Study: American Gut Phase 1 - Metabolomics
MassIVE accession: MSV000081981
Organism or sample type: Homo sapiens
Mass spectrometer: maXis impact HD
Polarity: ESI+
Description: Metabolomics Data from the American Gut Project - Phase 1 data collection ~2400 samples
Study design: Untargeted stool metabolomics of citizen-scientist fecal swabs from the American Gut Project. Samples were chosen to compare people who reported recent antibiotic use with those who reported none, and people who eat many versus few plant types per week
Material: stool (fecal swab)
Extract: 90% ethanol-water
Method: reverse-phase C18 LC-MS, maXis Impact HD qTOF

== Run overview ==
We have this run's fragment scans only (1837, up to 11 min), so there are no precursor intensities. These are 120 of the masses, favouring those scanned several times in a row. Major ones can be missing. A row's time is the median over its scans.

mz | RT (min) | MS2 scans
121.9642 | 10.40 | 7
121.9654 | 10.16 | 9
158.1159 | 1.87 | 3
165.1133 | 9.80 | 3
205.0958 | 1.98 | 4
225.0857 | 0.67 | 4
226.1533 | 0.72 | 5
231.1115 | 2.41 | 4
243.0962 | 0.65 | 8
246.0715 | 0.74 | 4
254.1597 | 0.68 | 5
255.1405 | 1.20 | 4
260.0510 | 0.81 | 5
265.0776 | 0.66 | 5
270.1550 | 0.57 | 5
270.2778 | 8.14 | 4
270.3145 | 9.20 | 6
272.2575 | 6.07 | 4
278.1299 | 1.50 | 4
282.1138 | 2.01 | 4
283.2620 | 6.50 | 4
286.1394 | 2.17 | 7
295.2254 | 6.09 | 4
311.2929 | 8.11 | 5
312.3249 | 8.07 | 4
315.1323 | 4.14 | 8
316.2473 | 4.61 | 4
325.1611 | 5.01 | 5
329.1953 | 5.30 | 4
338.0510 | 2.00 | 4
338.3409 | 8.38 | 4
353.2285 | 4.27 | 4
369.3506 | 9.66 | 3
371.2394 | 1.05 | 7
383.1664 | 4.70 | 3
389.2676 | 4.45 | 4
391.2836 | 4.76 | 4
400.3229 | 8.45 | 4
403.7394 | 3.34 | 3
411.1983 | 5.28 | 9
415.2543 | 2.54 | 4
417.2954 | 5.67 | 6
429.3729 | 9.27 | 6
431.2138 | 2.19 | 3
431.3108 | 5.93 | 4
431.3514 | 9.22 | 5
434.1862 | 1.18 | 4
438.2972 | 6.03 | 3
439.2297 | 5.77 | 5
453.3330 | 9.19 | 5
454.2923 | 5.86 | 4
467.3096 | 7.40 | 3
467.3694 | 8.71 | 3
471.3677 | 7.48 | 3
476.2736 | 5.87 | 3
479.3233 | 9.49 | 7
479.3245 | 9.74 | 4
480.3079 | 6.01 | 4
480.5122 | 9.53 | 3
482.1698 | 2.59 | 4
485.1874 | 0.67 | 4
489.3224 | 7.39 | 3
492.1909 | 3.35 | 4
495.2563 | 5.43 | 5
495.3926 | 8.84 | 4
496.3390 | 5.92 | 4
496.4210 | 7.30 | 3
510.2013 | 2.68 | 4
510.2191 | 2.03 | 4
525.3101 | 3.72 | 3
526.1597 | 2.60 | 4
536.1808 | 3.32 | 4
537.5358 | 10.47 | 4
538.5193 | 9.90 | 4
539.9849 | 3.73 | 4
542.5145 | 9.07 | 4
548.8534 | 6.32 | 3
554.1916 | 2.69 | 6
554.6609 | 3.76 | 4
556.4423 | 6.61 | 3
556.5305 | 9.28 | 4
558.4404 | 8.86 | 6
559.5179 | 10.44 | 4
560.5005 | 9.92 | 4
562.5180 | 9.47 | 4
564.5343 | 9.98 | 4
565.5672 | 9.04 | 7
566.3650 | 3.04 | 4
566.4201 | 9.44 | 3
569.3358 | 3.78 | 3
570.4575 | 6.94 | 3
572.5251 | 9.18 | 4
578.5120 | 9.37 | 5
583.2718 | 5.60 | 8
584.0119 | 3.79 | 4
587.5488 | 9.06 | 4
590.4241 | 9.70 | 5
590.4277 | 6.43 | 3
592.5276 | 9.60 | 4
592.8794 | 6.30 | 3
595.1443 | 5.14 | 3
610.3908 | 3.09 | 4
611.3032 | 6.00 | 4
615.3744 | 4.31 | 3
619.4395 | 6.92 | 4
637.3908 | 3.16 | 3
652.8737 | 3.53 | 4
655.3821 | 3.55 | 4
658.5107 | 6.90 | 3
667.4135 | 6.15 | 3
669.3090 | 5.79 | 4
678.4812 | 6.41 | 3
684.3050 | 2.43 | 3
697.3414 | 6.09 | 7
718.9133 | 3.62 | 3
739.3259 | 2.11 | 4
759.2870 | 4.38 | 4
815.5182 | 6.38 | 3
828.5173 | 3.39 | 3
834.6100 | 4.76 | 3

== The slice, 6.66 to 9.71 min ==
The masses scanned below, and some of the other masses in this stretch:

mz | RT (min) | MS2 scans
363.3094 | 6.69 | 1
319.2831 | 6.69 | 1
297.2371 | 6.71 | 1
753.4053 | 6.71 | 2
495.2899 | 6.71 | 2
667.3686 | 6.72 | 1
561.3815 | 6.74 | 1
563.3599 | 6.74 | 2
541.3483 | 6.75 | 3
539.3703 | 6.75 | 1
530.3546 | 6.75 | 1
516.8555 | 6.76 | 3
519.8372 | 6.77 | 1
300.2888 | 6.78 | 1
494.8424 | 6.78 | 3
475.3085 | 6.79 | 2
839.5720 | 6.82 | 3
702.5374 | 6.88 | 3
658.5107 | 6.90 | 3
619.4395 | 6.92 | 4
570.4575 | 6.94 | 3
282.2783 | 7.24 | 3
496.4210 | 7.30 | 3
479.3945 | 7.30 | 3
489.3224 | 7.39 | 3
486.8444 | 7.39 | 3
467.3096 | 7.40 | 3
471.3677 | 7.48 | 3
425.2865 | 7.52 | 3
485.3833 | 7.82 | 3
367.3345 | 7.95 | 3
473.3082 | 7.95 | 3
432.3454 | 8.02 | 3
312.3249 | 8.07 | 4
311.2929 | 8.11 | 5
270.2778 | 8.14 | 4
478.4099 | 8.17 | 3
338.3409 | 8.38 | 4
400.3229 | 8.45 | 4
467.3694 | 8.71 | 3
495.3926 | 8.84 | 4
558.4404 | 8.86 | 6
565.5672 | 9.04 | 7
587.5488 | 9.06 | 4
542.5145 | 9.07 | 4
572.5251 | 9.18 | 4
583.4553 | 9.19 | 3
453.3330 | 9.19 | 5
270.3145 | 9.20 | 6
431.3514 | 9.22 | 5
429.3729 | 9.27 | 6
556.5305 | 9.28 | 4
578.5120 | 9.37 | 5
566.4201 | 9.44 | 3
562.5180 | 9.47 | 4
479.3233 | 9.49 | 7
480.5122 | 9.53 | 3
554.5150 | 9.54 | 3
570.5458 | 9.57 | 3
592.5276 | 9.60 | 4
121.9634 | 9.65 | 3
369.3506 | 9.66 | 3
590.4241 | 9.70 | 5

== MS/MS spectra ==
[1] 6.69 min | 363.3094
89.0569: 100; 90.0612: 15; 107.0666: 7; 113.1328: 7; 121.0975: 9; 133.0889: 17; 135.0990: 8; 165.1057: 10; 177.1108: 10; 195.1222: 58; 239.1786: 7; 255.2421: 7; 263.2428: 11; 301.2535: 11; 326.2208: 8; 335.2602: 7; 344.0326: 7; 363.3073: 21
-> Best ion formula, uncertain: C20H43O5+. Much of the strong signal is not assigned to this ion.

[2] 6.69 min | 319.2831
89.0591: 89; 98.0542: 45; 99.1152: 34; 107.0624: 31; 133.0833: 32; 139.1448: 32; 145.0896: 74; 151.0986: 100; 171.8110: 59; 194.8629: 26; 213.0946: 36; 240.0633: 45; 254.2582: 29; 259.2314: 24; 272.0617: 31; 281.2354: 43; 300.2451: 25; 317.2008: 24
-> Best ion formula, uncertain: C18H39O4+. A better scan would help confirm this. Much of the strong signal is not assigned to this ion.

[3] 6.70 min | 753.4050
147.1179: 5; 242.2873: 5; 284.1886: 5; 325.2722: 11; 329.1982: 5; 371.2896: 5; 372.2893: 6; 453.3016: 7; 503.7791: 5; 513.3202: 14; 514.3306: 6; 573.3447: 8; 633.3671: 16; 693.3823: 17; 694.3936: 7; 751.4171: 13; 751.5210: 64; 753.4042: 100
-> Losses from the precursor: C2H4O2 to 693.3823. Formula: undetermined. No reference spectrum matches.

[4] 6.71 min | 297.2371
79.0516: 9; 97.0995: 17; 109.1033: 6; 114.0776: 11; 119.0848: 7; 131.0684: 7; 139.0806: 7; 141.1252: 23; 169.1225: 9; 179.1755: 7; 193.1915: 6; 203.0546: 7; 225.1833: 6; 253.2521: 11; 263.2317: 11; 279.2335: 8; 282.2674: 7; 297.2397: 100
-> Formula: undetermined. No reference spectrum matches.

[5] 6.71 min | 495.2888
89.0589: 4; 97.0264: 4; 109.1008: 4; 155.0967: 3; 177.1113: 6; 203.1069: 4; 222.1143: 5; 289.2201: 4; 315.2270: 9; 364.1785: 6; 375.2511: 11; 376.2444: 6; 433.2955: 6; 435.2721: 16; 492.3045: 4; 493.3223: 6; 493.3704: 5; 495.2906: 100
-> Losses from the precursor: C6H12O6 to 315.2270. Fragments with one fitting formula: 109.1008 C8H13+, 89.0589 C4H9O2+. Possible markers: 89.0589 (polyethylene glycol unit). Formula: undetermined. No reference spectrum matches.

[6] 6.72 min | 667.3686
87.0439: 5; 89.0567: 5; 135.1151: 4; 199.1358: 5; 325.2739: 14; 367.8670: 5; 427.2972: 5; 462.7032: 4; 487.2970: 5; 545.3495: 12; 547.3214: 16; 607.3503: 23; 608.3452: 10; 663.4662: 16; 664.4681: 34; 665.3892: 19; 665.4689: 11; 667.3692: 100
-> Fragments with one fitting formula: 87.0439 C4H7O2+. Formula: undetermined. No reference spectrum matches.

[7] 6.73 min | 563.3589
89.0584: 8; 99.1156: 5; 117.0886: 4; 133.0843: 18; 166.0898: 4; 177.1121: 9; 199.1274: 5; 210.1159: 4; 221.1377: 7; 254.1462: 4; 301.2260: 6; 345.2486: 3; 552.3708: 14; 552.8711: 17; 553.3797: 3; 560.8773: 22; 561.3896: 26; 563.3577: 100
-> Best ion formula, uncertain: C30H52NaO8+. Another ion of the same compound would help confirm this.

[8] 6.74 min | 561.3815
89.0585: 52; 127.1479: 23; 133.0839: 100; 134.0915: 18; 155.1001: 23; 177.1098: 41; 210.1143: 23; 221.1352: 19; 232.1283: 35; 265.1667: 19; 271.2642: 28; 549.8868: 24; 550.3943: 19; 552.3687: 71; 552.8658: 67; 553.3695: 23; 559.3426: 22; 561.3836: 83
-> Fragments with one fitting formula: 127.1479 C9H19+. Formula: undetermined. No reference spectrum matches.

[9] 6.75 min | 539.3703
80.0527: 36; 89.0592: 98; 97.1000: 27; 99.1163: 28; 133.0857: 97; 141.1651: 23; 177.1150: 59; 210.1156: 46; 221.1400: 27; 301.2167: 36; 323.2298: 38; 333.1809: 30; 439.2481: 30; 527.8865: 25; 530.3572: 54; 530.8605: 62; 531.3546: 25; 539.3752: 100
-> Fragments with one fitting formula: 99.1163 C7H15+, 97.1000 C7H13+, 89.0592 C4H9O2+. Possible markers: 89.0592 (polyethylene glycol unit). Formula: undetermined. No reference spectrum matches.

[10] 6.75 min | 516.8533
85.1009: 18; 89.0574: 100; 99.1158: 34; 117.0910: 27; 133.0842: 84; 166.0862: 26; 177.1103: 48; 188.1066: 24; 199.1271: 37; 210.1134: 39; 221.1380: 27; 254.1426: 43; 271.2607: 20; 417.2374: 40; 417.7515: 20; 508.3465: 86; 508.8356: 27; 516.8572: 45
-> Fragments with one fitting formula: 117.0910 C6H13O2+, 99.1158 C7H15+, 85.1009 C6H13+. Formula: undetermined. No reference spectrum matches.

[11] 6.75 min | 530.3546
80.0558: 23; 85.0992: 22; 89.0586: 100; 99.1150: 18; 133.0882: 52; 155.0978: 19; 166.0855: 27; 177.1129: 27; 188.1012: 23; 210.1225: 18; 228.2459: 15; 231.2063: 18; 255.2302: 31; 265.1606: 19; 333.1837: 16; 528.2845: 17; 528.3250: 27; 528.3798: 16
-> Fragments with one fitting formula: 89.0586 C4H9O2+. Possible markers: 89.0586 (polyethylene glycol unit). Formula: undetermined. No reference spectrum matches.

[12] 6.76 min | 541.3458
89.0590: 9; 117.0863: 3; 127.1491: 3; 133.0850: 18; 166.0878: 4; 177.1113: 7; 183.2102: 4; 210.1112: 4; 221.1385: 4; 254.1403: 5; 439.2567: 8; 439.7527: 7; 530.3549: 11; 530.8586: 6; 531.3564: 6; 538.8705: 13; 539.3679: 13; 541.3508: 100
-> Fragments with one fitting formula: 89.0590 C4H9O2+. Possible markers: 89.0590 (polyethylene glycol unit). Formula: undetermined. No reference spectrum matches.

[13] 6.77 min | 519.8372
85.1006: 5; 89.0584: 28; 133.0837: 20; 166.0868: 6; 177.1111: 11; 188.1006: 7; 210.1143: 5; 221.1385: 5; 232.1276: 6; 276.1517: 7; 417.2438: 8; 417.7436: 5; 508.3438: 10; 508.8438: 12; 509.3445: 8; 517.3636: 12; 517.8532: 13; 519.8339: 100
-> Fragments with one fitting formula: 166.0868 C9H12NO2+, 85.1006 C6H13+. Formula: undetermined. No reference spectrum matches.

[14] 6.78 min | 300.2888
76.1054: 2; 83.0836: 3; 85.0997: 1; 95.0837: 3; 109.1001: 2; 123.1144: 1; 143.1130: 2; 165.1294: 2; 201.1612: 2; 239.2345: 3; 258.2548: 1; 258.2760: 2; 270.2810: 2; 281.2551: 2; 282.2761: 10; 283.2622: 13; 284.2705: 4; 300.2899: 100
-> The ion is C18H38NO2+.

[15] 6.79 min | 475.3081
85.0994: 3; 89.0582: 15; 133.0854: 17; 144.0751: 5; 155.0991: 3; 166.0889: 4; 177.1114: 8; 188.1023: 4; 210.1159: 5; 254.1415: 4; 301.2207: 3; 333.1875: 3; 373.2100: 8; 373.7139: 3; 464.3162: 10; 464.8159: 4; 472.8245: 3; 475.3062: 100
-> Best ion formula, uncertain: C28H43O6+. A better scan would help confirm this.

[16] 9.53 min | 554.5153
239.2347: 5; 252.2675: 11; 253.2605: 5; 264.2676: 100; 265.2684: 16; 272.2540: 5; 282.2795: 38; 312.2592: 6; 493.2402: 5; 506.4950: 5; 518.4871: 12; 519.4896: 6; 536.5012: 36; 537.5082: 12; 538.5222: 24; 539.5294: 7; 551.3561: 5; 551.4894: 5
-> Likely the lipid Cer 34:1;O3 (C34H67NO4, [M+H]+). Confidence 0.75.
Peak assignments:
252.2675 = C17H34N+
264.2676 = C18H34N+
282.2795 = C18H36NO+
506.4950 = C33H64NO2+
536.5012 = C34H66NO3+

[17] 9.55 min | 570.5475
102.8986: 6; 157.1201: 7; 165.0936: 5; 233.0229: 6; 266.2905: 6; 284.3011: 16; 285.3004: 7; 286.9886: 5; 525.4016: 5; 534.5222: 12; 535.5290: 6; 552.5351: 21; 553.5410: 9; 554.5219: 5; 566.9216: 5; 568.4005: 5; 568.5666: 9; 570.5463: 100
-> Ion C35H72NO4+, likely [M+H]+ of C35H71NO4; structure open.

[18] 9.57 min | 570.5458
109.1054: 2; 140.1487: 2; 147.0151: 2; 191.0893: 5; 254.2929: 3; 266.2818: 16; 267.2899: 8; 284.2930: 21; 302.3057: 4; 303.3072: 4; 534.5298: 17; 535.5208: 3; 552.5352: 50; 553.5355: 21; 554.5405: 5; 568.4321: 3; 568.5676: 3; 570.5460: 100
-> Ion C35H72NO4+, likely [M+H]+ of C35H71NO4; structure open. A better scan would help confirm this. Confidence 0.87.
Peak assignments:
284.2930 = C18H38NO+
302.3057 = C18H40NO2+
552.5352 = C35H70NO3+
570.5460 = precursor

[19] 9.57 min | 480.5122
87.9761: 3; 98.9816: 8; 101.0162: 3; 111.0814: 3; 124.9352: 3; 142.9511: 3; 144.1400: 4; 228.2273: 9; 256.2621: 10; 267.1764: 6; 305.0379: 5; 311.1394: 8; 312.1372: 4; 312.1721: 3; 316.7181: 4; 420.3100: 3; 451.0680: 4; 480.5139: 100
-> Best ion formula, uncertain: C32H66NO+. A better scan would help confirm this.

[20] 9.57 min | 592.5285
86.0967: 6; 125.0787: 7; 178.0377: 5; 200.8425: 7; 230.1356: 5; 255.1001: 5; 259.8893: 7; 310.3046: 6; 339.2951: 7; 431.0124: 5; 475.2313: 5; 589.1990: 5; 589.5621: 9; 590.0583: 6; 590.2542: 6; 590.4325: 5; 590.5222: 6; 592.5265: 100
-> Comes out with scan 17, and the two masses fit one molecule, C35H71NO4, as [M+H]+ there and [M+Na]+ here. Going by this scan only: Best ion formula, uncertain: C37H70NO4+. A better scan would help confirm this.

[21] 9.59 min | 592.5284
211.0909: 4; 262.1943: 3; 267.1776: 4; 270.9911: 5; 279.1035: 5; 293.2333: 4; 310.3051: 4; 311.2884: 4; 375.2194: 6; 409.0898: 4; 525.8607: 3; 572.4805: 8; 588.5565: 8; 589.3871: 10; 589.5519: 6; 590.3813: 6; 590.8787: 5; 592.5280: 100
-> Comes out with scan 17, and the two masses fit one molecule, C35H71NO4, as [M+H]+ there and [M+Na]+ here. From this scan alone: Best ion formula, uncertain: C37H70NO4+. A better scan would help confirm this.

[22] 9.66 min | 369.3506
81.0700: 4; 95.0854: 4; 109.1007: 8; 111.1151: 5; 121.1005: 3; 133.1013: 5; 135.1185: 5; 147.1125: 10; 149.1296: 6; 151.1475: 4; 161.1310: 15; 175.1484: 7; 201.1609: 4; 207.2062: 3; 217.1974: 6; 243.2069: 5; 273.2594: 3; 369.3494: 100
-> The ion is C27H45+.

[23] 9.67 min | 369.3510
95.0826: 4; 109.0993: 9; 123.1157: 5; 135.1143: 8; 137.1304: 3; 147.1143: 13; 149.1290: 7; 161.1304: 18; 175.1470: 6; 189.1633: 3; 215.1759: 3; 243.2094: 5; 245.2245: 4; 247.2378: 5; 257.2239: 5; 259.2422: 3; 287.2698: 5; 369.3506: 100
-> The ion is C27H45+. A better scan would help confirm this.

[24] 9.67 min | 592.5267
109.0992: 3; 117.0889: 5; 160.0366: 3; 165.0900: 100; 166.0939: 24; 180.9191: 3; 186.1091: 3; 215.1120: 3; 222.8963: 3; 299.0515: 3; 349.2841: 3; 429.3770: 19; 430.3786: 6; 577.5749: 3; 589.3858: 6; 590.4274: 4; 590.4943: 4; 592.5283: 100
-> Comes out with scan 17, and the two masses fit one molecule, C35H71NO4, as [M+H]+ there and [M+Na]+ here. A weak lead: Cer 35:0;O3, C35H71NO4, [M+Na]+. Another ion of the same compound would help confirm this. Confidence 0.68.
Peak assignments:
165.0900 = C10H13O2+
592.5283 = precursor

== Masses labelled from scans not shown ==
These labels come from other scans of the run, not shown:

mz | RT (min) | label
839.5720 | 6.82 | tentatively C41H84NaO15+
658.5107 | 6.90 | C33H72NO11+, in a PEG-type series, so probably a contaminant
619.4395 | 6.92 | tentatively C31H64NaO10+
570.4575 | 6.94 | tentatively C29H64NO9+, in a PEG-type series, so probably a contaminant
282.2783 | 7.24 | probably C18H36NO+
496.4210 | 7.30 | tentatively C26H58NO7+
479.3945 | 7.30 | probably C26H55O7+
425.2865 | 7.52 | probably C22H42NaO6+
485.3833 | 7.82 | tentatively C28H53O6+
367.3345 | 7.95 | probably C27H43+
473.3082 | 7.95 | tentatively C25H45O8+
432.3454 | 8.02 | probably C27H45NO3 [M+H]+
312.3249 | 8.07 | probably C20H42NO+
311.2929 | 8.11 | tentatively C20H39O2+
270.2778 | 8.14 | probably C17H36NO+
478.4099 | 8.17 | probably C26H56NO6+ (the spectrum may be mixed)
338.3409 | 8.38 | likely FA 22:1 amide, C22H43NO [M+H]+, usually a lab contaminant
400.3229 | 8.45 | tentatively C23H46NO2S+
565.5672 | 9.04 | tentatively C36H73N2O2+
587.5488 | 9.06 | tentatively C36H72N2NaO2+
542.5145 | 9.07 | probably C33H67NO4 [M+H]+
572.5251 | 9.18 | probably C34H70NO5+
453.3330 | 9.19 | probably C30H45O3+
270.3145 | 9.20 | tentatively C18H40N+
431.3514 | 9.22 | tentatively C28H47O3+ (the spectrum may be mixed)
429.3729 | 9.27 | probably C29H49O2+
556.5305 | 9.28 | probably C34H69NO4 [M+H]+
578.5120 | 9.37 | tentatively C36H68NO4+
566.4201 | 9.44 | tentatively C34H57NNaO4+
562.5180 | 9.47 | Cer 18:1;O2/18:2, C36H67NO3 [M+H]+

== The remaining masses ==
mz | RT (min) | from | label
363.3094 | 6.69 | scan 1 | tentatively C20H43O5+ (the spectrum may be mixed)
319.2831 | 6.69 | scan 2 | tentatively C18H39O4+ (the spectrum may be mixed)
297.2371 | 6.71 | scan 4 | unassigned
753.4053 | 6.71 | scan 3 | unassigned
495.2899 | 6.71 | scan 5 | unassigned
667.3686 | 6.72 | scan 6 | unassigned
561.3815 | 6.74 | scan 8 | unassigned
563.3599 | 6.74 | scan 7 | tentatively C30H52NaO8+
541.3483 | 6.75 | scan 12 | unassigned
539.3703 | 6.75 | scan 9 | unassigned
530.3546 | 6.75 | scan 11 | unassigned
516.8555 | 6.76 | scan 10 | unassigned
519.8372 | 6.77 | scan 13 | unassigned
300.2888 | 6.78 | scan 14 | probably C18H38NO2+
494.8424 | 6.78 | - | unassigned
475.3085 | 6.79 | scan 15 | tentatively C28H43O6+
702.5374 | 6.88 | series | likely an ethoxylated polymer, in a series 44.026 Da apart in neutral mass
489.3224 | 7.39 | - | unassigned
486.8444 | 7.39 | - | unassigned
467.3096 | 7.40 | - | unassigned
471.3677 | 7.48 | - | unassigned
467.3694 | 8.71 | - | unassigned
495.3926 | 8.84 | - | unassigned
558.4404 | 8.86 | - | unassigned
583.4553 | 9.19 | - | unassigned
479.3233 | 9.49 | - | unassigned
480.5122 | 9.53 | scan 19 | tentatively C32H66NO+
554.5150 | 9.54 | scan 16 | likely Cer 34:1;O3, C34H67NO4 [M+H]+
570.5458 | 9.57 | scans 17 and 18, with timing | probably [M+H]+ of the molecule that gives 592.5276 (tentatively Cer 35:0;O3)
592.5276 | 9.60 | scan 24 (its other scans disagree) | tentatively Cer 35:0;O3, C35H71NO4 [M+Na]+
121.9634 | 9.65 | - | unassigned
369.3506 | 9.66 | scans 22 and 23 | probably C27H45+
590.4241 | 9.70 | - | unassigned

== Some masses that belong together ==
- At 9.60 min, 2 masses probably come from one molecule, tentatively Cer 35:0;O3 (C35H71NO4): 592.5276 [M+Na]+ and 570.5458 [M+H]+.